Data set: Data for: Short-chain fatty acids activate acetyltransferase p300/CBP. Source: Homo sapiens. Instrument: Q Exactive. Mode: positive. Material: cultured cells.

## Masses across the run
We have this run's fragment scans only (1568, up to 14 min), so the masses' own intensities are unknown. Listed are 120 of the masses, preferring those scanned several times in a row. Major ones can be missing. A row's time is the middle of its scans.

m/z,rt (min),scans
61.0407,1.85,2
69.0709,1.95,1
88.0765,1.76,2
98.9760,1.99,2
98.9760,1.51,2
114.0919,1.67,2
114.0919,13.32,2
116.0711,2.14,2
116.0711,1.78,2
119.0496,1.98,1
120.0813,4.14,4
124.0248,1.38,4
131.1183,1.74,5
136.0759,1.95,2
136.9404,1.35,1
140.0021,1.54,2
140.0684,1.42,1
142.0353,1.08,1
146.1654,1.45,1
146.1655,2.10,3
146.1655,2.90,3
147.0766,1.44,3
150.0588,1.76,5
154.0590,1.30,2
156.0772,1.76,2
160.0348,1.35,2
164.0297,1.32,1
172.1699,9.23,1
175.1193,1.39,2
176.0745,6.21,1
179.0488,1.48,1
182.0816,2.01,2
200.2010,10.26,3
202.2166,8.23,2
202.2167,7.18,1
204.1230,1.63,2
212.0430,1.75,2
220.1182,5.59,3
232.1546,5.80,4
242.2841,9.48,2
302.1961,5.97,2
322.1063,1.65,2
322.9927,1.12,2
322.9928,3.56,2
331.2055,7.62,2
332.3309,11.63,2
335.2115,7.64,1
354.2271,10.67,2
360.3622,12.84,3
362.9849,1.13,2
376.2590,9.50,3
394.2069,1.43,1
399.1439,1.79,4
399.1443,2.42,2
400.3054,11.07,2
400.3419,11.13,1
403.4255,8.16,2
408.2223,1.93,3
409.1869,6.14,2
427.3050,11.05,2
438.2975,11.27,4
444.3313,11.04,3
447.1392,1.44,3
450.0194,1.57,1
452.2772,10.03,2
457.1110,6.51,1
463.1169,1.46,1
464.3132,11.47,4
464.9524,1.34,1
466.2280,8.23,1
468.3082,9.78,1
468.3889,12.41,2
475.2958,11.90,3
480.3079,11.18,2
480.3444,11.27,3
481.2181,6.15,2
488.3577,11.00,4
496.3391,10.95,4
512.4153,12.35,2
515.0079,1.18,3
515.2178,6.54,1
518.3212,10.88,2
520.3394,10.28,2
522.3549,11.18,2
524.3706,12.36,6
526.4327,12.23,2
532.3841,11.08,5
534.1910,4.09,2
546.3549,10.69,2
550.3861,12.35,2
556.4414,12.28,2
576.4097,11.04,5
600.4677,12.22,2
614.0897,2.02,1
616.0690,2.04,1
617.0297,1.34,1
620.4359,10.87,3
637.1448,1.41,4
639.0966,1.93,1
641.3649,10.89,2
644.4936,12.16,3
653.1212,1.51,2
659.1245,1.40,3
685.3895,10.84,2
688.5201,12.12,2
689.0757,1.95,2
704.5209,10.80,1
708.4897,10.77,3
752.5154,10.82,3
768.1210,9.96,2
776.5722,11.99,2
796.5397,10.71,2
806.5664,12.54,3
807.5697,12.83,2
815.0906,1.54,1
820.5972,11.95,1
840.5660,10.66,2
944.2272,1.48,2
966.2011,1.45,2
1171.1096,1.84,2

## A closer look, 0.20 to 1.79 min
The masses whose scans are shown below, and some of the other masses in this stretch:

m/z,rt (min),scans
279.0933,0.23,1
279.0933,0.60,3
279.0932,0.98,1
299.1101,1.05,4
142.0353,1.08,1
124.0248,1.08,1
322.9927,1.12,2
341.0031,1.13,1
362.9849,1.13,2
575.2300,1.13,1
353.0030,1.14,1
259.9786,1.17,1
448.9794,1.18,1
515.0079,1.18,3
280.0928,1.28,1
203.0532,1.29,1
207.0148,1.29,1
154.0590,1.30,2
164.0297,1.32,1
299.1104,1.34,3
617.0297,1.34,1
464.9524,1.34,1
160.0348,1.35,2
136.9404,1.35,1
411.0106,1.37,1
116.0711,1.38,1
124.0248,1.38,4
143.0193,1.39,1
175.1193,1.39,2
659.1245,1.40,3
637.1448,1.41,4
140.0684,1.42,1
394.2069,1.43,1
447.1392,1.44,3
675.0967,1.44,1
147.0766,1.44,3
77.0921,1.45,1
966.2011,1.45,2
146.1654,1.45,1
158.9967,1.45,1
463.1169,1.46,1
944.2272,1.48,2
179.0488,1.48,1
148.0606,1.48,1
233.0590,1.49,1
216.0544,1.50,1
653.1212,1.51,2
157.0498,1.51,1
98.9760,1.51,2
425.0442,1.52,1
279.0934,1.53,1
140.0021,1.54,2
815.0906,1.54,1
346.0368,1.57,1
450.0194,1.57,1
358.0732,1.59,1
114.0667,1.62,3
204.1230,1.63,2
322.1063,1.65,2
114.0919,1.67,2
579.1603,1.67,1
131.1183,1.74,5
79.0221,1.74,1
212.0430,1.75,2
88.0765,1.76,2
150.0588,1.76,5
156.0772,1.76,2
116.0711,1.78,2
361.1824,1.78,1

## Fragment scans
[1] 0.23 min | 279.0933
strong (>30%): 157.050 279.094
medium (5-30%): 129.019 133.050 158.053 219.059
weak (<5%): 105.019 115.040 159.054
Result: Tentative composition C18H16OP+. Much of the strong signal is not assigned to this ion.

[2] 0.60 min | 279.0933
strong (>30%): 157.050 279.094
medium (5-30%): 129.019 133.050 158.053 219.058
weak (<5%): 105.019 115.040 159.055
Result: Tentative composition C18H16OP+. Much of the strong signal is not assigned to this ion.

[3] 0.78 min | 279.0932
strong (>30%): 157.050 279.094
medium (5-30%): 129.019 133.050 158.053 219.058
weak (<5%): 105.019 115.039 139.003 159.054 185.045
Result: Tentative composition C18H16OP+. Much of the strong signal is not assigned to this ion.

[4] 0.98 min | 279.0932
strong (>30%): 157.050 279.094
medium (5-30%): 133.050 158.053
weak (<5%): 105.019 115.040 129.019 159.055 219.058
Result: Tentative composition C18H16OP+. Much of the strong signal is not assigned to this ion.

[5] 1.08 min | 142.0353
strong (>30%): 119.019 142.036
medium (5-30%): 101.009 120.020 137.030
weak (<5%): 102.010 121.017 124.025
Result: Likely magnesium adduct ion: MgC4H8NO3+.

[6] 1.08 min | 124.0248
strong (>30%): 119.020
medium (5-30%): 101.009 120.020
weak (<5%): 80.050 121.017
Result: Likely magnesium adduct ion: MgC4H6NO2+. A better scan would help confirm this.

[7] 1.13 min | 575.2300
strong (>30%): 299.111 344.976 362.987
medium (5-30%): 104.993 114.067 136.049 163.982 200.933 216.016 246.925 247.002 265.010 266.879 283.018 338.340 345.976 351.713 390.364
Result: The ion is C24H40NaO14+. This ion alone may not settle the call. Much of the strong signal is not assigned to this ion.

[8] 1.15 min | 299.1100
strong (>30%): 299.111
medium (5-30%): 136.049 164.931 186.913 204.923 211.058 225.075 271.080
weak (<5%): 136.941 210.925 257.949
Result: The ion is C12H20NaO7+.

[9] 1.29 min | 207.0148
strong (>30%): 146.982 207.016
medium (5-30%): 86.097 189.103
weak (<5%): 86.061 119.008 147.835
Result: Formula: undetermined. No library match.

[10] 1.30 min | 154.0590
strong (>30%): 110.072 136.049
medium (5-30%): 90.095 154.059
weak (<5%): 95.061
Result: Tentative composition C4H9N3NaO2+. A better scan would help confirm this.
Possible structures for C4H9N3O2 [M+Na]+ (probability):
  Creatine, CN(CC(=O)O)C(=N)N (28%)
  something else (72%)
Annotated peaks:
  136.049 C4H7N3NaO+
  154.059 precursor

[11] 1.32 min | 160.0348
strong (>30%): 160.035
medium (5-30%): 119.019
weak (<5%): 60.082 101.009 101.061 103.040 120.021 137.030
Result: Formula: undetermined. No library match.

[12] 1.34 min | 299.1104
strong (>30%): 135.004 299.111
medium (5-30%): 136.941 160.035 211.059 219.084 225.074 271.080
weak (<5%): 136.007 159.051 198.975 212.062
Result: The ion is C12H20NaO7+.

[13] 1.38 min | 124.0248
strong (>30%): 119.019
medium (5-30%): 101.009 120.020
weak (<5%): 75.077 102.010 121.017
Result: Likely magnesium adduct ion: MgC4H6NO2+. A better scan would help confirm this.

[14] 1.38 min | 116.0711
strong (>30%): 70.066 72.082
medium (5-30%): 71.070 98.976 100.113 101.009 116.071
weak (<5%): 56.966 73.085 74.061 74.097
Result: Tentatively Proline, O=C(O)C1CCCN1 (C5H9NO2, [M+H]+).
Possible structures for C5H9NO2 [M+H]+ (probability):
  Proline, O=C(O)C1CCCN1 (61%)
  2-imino-3-methylbutanoic acid, CC(C)C(=N)C(=O)O (5%)
  2-iminopentanoic acid, CCCC(=N)C(=O)O (4%)
  something else (30%)
Annotated peaks:
  70.066 C4H8N+
  72.082 C4H10N+
  116.071 precursor

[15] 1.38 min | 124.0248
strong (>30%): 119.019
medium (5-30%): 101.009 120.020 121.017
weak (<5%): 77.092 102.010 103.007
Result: Likely magnesium adduct ion: MgC4H6NO2+. A better scan would help confirm this.

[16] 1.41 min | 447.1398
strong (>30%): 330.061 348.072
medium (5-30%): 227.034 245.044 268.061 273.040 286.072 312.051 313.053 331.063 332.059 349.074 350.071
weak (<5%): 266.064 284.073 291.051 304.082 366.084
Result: Ranked ion formulas (unconfirmed): C21H23N2O9+, score 0.31. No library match.

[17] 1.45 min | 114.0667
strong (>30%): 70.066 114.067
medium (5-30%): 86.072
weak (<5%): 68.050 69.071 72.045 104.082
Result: The ion is C4H8N3O+.

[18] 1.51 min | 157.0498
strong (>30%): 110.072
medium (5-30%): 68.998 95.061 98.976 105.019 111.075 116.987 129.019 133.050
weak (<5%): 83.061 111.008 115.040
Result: Tentative composition C7H9O4+. Possibly formed in the source. Much of the strong signal is not assigned to this ion.

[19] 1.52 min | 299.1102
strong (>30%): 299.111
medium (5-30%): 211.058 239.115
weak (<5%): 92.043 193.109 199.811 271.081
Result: Tentatively Triethyl citrate, CCOC(=O)CC(O)(CC(=O)OCC)C(=O)OCC (C12H20O7, [M+Na]+). Likely class: Carboxylic acids and derivatives.
Possible structures for C12H20O7 [M+Na]+ (probability):
  Triethyl citrate, CCOC(=O)CC(O)(CC(=O)OCC)C(=O)OCC (62%)
  something else (38%)
Annotated peaks:
  193.109 C8H17O5+
  211.058 C8H12NaO5+
  239.115 C9H19O7+
  271.081 C10H16NaO7+
  299.111 precursor

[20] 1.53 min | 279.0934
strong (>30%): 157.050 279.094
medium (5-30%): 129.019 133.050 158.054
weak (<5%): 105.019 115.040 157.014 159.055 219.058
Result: Tentative composition C18H16OP+. Much of the strong signal is not assigned to this ion.

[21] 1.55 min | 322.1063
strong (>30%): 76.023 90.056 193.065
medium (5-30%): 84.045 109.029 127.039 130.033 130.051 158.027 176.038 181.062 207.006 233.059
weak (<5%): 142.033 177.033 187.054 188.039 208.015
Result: Tentatively COC(=O)CNC(=O)C(CS)NC(=O)CCC(N)C(=O)O or a related isomer (C11H19N3O6S, [M+H]+).
Annotated peaks:
  76.023 C2H6NS+
  84.045 C4H6NO+
  90.056 C3H8NO2+
  109.029 C6H5O2+
  127.039 C6H7O3+
  130.033 C5H8NOS+
  130.051 C5H8NO3+
  142.033 C6H8NOS+
  158.027 C6H8NO2S+
  176.038 C6H10NO3S+
  177.033 C5H9N2O3S+
  181.062 C8H9N2O3+
  187.054 C7H11N2O2S+
  188.039 C7H10NO3S+
  193.065 C6H13N2O3S+
  233.059 C8H13N2O4S+

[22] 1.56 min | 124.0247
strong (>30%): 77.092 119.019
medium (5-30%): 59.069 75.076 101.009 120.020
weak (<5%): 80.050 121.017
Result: Likely magnesium adduct ion: MgC4H6NO2+. A better scan would help confirm this.

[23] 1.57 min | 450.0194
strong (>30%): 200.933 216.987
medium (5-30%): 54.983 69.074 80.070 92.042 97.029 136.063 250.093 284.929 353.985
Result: Tentative composition C10H15N5NaO10P2+.

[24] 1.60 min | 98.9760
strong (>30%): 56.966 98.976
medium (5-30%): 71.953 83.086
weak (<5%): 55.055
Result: Likely inorganic or metal-containing ion.

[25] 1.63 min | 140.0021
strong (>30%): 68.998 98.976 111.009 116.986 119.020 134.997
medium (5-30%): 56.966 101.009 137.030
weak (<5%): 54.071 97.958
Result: Likely inorganic or metal-containing ion. A better scan would help confirm this.

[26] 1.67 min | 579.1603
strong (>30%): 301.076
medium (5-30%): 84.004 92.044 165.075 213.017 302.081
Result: Tentative composition C36H30NaO2P2+. This ion alone may not settle the call.

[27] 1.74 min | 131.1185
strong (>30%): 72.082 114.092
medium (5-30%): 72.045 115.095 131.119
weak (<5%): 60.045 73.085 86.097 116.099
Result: [M+H]+ of N-acetylputrescine (C6H14N2O); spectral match. CC(O)=NCCCCN Regioisomers cannot be ruled out by MS2.
Annotated peaks:
  60.045 C2H6NO+
  72.045 C3H6NO+
  72.082 C4H10N+ from *CCCCN
  114.092 C6H12NO+
  131.119 precursor

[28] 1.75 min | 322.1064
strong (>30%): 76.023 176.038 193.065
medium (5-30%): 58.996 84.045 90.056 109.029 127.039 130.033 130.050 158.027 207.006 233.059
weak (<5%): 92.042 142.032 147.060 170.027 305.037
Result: Tentatively COC(=O)CNC(=O)C(CS)NC(=O)CCC(N)C(=O)O or a related isomer (C11H19N3O6S, [M+H]+). Likely class: Carboxylic acids and derivatives.
Annotated peaks:
  58.996 C2H3S+
  76.023 C2H6NS+
  84.045 C4H6NO+
  90.056 C3H8NO2+
  109.029 C6H5O2+
  127.039 C6H7O3+
  130.033 C5H8NOS+
  130.050 C5H8NO3+
  158.027 C6H8NO2S+
  170.027 C7H8NO2S+
  176.038 C6H10NO3S+
  193.065 C6H13N2O3S+
  233.059 C8H13N2O4S+

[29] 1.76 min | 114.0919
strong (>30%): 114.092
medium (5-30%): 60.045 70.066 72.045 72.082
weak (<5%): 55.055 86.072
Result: Elutes with scan 27, and the two masses fit one molecule, C6H14N2O, as [M+H]+ there and [M+H-NH3]+ here. So this ion is probably C6H12NO+.
Possible structures (probability):
  N-acetylpyrrolidine, CC(=O)N1CCCC1 as [M+H]+ (6%)
  N-(4-hydroxybutyl)acetamide, CC(=O)NCCCCO as [M+H-H2O]+ (4%)
  something else (90%)
Annotated peaks:
  55.055 C4H7+
  60.045 C2H6NO+
  70.066 C4H8N+
  72.045 C3H6NO+
  72.082 C4H10N+
  114.092 precursor

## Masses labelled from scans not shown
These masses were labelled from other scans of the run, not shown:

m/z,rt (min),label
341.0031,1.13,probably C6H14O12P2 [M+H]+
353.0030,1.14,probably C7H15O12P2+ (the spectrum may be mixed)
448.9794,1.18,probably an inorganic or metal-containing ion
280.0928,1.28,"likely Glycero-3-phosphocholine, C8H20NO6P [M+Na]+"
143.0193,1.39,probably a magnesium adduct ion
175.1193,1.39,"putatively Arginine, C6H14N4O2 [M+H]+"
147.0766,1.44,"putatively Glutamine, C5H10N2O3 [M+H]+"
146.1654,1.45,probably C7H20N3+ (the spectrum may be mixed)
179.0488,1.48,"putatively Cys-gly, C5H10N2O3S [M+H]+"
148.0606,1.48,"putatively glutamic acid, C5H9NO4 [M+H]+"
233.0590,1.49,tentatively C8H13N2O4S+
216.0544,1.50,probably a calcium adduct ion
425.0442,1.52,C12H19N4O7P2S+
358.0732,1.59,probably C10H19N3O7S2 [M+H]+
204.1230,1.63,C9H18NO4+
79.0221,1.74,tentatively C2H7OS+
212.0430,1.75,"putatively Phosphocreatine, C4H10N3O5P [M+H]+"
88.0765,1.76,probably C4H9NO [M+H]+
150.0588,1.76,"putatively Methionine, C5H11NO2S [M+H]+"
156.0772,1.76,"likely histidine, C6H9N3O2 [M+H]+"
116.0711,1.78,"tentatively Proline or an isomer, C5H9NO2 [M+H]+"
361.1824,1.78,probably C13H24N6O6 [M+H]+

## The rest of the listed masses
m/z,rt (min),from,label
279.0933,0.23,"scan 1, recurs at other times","tentatively C18H16OP+ (the spectrum may be mixed) (perhaps background, or a peak's tail)"
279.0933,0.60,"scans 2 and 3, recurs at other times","tentatively C18H16OP+ (the spectrum may be mixed) (perhaps background, or a peak's tail)"
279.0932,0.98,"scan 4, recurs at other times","tentatively C18H16OP+ (the spectrum may be mixed) (perhaps background, or a peak's tail)"
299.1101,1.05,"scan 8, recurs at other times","probably C12H20NaO7+ (perhaps background, or a peak's tail)"
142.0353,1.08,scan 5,probably a magnesium adduct ion
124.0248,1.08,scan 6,probably a magnesium adduct ion
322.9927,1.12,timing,probably [M+H-H2O]+ of the molecule that gives 341.0031 (C6H14O12P2)
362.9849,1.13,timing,probably [M+Na]+ of the molecule that gives 341.0031 (C6H14O12P2)
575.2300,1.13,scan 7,probably C24H40NaO14+ (the spectrum may be mixed)
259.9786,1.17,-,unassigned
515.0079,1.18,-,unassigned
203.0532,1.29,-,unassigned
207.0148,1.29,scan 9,unassigned
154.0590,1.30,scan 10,tentatively C4H9N3NaO2+
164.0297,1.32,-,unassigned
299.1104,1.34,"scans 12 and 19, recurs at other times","tentatively Triethyl citrate, C12H20O7 [M+Na]+, usually a lab contaminant (perhaps background, or a peak's tail)"
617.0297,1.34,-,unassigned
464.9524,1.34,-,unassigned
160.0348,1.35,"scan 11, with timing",probably [M+2Na-H]+ of the molecule that gives 116.0711 (tentatively Proline)
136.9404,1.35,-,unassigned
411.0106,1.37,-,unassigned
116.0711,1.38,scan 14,"tentatively Proline, C5H9NO2 [M+H]+"
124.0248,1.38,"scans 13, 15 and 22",probably a magnesium adduct ion
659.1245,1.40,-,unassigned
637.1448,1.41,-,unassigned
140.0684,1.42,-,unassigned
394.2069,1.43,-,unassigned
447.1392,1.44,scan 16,unassigned
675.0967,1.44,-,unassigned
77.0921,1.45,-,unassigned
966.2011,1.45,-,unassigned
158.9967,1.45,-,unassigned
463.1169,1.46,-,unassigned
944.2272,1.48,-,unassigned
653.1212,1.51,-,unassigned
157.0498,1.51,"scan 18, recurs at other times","tentatively C7H9O4+ (the spectrum may be mixed) (perhaps background, or a peak's tail)"
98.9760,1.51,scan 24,probably an inorganic or metal-containing ion
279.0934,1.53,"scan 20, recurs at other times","tentatively C18H16OP+ (the spectrum may be mixed) (perhaps background, or a peak's tail)"
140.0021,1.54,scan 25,probably an inorganic or metal-containing ion
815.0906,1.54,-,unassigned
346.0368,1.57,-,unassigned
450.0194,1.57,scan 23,tentatively C10H15N5NaO10P2+
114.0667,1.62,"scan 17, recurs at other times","probably C4H8N3O+ (perhaps background, or a peak's tail)"
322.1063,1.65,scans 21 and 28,"tentatively COC(=O)CNC(=O)C(CS)NC(=O)CCC(N)C(=O)O or an isomer, C11H19N3O6S [M+H]+"
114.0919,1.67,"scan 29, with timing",probably [M+H-NH3]+ of the molecule that gives 131.1183 (putatively N-acetylputrescine)
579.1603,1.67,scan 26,tentatively C36H30NaO2P2+
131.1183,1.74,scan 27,"putatively N-acetylputrescine, C6H14N2O [M+H]+"

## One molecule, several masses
- At 1.13 min, 3 masses probably come from one molecule, C6H14O12P2: 341.0031 [M+H]+, 362.9849 [M+Na]+ and 322.9927 [M+H-H2O]+.
- At 1.38 min, 2 masses probably come from one molecule, tentatively Proline (C5H9NO2): 116.0711 [M+H]+ and 160.0348 [M+2Na-H]+.
- At 1.74 min, 2 masses probably come from one molecule, putatively N-acetylputrescine (C6H14N2O): 131.1183 [M+H]+ and 114.0919 [M+H-NH3]+.